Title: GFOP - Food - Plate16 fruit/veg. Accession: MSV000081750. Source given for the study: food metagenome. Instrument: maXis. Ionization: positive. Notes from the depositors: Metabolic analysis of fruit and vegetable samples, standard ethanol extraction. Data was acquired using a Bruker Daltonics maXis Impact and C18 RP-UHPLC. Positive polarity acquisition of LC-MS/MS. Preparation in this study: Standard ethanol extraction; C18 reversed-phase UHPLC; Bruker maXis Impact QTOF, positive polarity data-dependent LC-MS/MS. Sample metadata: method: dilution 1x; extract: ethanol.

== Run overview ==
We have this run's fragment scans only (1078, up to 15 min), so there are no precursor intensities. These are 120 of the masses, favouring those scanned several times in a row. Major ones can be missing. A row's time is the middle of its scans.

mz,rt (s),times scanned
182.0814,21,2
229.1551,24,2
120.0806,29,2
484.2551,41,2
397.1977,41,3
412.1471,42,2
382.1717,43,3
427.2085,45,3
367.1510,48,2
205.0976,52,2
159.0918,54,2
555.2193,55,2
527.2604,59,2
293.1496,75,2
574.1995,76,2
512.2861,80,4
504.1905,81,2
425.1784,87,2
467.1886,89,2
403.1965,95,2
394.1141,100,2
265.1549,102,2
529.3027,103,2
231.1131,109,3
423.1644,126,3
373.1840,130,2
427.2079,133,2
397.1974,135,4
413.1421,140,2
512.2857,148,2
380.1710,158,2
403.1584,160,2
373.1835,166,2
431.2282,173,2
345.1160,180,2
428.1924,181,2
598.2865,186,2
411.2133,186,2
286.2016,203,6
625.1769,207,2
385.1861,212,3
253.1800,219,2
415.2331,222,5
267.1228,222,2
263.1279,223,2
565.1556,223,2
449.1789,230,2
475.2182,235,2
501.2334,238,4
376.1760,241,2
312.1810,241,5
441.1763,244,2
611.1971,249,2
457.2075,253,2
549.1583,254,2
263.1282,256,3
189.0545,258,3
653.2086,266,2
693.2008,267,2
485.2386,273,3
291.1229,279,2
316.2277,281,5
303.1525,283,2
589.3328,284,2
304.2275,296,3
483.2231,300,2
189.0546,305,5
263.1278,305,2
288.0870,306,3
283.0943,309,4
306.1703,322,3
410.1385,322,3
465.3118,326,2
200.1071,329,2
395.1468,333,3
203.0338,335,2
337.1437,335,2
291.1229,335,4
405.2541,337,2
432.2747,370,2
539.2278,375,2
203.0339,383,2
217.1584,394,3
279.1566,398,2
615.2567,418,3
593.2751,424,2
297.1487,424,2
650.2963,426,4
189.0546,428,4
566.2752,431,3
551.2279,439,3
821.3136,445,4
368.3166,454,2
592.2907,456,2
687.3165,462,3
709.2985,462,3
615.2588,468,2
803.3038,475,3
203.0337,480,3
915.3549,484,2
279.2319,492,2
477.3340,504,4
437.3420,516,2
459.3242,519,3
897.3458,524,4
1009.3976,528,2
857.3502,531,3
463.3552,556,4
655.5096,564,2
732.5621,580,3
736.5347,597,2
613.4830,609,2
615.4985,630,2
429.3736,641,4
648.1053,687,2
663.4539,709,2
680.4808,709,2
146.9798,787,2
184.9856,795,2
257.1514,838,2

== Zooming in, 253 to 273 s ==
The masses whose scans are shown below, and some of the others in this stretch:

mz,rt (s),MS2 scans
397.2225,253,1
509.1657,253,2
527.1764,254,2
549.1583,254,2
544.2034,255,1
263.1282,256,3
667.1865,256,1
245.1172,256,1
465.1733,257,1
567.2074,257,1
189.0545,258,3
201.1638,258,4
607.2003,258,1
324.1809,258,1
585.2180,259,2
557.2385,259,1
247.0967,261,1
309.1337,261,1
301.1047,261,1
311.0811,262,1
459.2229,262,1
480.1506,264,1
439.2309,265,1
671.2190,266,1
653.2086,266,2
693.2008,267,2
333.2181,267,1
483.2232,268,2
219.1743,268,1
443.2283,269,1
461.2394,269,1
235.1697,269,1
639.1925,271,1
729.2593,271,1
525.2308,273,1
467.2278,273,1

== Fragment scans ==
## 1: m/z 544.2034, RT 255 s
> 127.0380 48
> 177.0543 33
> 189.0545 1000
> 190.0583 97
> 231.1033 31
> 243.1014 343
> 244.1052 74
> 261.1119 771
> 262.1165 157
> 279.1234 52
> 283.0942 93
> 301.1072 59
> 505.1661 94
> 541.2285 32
Likely formula C24H30O13 ([M+NH4]+, ion C24H34NO13+). Estimated probability 1.00.

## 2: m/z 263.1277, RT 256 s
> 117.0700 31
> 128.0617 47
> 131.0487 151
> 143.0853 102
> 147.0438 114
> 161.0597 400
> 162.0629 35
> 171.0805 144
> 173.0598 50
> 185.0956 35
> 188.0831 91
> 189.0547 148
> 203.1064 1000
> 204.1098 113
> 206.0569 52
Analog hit: Sinapyl alcohol | COc1cc(C=CCO)cc(OC)c1O | [M+H-H2O]+ | delta +70.0419 | +C4H6O. (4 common, 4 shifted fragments) Ion formula C15H19O4+. Treat the relationship as a lead only.

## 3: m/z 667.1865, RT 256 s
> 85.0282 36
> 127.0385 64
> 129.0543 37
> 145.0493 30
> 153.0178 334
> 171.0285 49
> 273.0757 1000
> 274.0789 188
Likely 6''-O-Malonylnaringin, CC1OC(OC2C(Oc3cc(O)c4c(c3)OC(c3ccc(O)cc3)CC4=O)OC(COC(=O)CC(=O)O)C(O)C2O)C(O)C(O)C1O or a close isomer (C30H34O17, [M+H]+). Estimated probability 0.72. Class: Flavonoids.

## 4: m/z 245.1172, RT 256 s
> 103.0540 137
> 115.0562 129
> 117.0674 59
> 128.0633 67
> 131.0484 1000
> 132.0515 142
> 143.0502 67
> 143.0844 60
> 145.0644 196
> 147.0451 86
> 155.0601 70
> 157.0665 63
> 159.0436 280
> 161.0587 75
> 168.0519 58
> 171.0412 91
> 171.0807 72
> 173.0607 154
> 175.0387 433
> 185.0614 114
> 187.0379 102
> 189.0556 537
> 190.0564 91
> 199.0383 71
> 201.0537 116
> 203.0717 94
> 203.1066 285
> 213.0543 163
Ion formula C15H17O3+; adduct and structure open. Estimated probability 1.00. Class: Coumarins and derivatives.
Candidates for C15H16O3 [M+H]+, with the chance of each: Osthole, COc1ccc2ccc(=O)oc2c1CC=C(C)C (16%); none of these (84%)

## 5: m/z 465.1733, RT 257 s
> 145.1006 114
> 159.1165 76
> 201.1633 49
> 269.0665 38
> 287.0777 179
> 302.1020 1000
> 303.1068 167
Fragments with one fitting formula: 159.1165 C12H15+, 145.1006 C11H13+. Formula: undetermined. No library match.

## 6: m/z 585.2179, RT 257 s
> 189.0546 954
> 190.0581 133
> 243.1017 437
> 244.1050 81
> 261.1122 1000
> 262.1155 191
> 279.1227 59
Ion formula C27H37O14+; adduct and structure open. Estimated probability 1.00.

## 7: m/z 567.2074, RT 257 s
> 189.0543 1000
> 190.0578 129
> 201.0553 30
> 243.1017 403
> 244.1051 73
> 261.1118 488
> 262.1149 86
Ion formula C27H35O13+; adduct and structure open. Estimated probability 0.97.

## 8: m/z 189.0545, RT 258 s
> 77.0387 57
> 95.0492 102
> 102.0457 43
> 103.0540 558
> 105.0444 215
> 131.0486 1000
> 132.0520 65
Ion formula C11H9O3+; adduct and structure open. Estimated probability 0.99.

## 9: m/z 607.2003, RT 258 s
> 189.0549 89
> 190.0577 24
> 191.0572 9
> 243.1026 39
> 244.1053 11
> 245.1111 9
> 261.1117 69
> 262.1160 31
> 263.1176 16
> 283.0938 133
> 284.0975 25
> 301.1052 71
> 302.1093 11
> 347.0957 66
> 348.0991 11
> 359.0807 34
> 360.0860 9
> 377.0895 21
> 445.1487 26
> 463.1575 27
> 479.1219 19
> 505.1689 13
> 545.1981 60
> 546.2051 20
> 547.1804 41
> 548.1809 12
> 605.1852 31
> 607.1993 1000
Likely formula C27H36O14 ([M+Na]+, ion C27H36NaO14+). Estimated probability 0.98.
Candidates for C27H36O14 [M+Na]+, with the chance of each: COc1cc2oc(=O)ccc2cc1CC(O)C(C)(C)OC1OC(COC(=O)CC(C)(O)CC(=O)O)C(O)C(O)C1O (in silico) (17%); none of these (83%)

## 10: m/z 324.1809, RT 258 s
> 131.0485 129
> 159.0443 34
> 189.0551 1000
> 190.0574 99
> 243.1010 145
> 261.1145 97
Ion formula C17H26NO5+; adduct and structure open. Much of the strong signal is not assigned to this ion.

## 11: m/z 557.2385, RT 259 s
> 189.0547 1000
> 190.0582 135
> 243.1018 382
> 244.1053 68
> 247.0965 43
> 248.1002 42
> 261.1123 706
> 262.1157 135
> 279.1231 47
Ion formula C30H37O10+; adduct and structure open. Estimated probability 0.99. Class: Coumarins and derivatives.

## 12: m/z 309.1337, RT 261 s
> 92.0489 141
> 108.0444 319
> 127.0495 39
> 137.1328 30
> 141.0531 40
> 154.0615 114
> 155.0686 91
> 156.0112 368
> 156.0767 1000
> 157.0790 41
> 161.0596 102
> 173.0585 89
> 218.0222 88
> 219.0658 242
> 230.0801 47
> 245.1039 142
Fragments with one fitting formula: 156.0767 C6H10N3O2+, 108.0444 C6H6NO+, 92.0489 C6H6N+. Formula: undetermined. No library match.

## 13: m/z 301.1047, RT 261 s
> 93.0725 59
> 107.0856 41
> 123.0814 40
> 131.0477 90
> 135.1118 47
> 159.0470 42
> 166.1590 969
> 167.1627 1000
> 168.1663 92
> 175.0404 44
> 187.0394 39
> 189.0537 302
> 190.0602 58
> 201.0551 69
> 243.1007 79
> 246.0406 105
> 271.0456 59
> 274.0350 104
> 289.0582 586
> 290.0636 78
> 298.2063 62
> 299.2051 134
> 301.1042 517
Ion formula C15H18NaO5+; adduct and structure open. This ion alone may not settle the call. Much of the strong signal is not assigned to this ion.

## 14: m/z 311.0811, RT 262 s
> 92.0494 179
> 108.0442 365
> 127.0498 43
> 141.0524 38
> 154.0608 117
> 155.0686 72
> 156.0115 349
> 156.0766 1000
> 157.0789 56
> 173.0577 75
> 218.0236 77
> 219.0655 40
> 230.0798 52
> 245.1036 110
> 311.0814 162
Likely Sulfadimethoxine, COc1cc(NS(=O)(=O)c2ccc(N)cc2)nc(OC)n1 (C12H14N4O4S, [M+H]+). Estimated probability 0.79. Class: Benzene and substituted derivatives.
Candidates for C12H14N4O4S [M+H]+, with the chance of each: Sulfadimethoxine, COc1cc(NS(=O)(=O)c2ccc(N)cc2)nc(OC)n1 (79%); sulphamoprine, COc1cc(OC)nc(NS(=O)(=O)c2ccc(N)cc2)n1 (9%); Sulfadoxine, COc1ncnc(NS(=O)(=O)c2ccc(N)cc2)c1OC (5%); none of these (7%)

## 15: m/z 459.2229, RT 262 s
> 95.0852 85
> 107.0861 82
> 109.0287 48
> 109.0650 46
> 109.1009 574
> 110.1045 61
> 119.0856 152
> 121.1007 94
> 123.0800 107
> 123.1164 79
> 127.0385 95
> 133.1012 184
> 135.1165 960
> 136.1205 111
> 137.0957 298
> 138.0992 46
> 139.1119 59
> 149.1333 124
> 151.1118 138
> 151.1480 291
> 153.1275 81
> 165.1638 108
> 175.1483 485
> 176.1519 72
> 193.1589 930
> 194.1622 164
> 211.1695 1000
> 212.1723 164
Precursor loses C12H20O10 to 135.1165. Tentatively CC1=CC(=O)CC(C)(C)C1CCC(C)OC1OC(COC(=O)CC(=O)O)C(O)C(O)C1O or a related isomer (C22H34O10, [M+H]+). Estimated probability 0.68. Class: Fatty Acyls.

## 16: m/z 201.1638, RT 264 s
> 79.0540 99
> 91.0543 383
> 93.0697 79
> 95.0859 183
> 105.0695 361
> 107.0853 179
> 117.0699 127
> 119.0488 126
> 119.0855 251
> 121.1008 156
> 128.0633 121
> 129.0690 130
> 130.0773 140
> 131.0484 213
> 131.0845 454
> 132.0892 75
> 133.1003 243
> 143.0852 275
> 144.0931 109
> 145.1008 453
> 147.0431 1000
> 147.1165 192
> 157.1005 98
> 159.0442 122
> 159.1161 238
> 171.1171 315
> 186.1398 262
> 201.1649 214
Precursor loses C3H6 to 159.1161, C4H8 to 145.1008, C5H8 to 133.1003. Ion formula C15H21+; adduct and structure open. Estimated probability 1.00.

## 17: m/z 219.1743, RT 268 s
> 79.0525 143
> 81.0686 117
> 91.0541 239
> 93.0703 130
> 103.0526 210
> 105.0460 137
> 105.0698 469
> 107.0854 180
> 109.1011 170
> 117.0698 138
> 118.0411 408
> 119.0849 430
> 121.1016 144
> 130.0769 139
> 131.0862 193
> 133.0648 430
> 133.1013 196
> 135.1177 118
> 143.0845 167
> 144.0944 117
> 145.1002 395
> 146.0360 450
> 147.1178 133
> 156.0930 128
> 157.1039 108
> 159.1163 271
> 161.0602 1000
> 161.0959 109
Ion formula C15H23O+; adduct and structure open. Estimated probability 0.99.

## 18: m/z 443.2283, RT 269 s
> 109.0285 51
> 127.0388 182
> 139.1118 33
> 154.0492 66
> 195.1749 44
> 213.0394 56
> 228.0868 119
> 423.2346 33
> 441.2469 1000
Ion formula C22H35O9+; adduct and structure open. This ion alone may not settle the call. Much of the strong signal is not assigned to this ion.

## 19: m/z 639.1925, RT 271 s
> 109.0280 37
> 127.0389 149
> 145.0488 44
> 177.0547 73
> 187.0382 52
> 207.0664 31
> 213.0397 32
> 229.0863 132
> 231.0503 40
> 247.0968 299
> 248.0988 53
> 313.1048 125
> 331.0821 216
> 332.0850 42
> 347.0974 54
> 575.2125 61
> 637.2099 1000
Tentative composition C29H35O16+.

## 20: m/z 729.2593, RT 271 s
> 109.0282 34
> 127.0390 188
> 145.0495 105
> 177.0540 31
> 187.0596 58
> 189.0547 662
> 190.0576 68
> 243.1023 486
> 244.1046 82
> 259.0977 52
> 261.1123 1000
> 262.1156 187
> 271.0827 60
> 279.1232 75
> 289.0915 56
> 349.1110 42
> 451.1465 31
Fragments with one fitting formula: 145.0495 C6H9O4+, 127.0390 C6H7O3+. Formula candidates: C27H46N4O17P+ 0.33. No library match.

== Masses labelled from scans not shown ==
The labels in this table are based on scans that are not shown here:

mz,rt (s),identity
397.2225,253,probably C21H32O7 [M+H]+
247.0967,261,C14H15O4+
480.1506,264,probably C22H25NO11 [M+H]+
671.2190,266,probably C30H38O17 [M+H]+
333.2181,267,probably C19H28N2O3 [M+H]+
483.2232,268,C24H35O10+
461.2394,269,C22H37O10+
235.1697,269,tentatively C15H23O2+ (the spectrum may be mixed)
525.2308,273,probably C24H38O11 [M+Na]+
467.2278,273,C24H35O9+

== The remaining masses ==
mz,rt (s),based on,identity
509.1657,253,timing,probably [M+H-H2O]+ of the molecule that gives 544.2034 (C24H30O13)
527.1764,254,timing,probably [M+H]+ of the molecule that gives 544.2034 (C24H30O13)
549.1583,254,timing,probably [M+Na]+ of the molecule that gives 544.2034 (C24H30O13)
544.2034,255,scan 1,probably C24H30O13 [M+NH4]+
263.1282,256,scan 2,C15H19O4+
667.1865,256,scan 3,"likely 6''-O-Malonylnaringin or an isomer, C30H34O17 [M+H]+"
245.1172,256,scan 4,C15H17O3+
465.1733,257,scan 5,unknown
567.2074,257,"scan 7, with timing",probably [M+H-H2O]+ of the molecule that gives 607.2003 (C27H36O14)
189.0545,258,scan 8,C11H9O3+
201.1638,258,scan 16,C15H21+
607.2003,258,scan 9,probably C27H36O14 [M+Na]+
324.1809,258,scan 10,probably C17H26NO5+ (the spectrum may be mixed)
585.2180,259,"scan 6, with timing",probably [M+H]+ of the molecule that gives 607.2003 (C27H36O14)
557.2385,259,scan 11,C30H37O10+
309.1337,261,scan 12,unknown
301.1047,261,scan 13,probably C15H18NaO5+ (the spectrum may be mixed)
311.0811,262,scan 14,"likely Sulfadimethoxine, C12H14N4O4S [M+H]+, often an added standard"
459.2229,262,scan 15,"tentatively CC1=CC(=O)CC(C)(C)C1CCC(C)OC1OC(COC(=O)CC(=O)O)C(O)C(O)C1O or an isomer, C22H34O10 [M+H]+"
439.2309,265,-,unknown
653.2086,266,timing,probably [M+H-H2O]+ of the molecule that gives 671.2190 (C30H38O17)
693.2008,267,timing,probably [M+Na]+ of the molecule that gives 671.2190 (C30H38O17)
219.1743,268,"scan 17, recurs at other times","C15H23O+ (perhaps background, or a peak's tail)"
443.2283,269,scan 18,probably C22H35O9+ (the spectrum may be mixed)
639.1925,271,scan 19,tentatively C29H35O16+
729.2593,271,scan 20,unknown

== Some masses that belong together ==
- At 255 s, 4 masses probably come from one molecule, C24H30O13: 544.2034 [M+NH4]+, 527.1764 [M+H]+, 549.1583 [M+Na]+ and 509.1657 [M+H-H2O]+.
- At 258 s, 3 masses probably come from one molecule, C27H36O14: 607.2003 [M+Na]+, 585.2180 [M+H]+ and 567.2074 [M+H-H2O]+.
- At 266 s, 3 masses probably come from one molecule, C30H38O17: 671.2190 [M+H]+, 693.2008 [M+Na]+ and 653.2086 [M+H-H2O]+.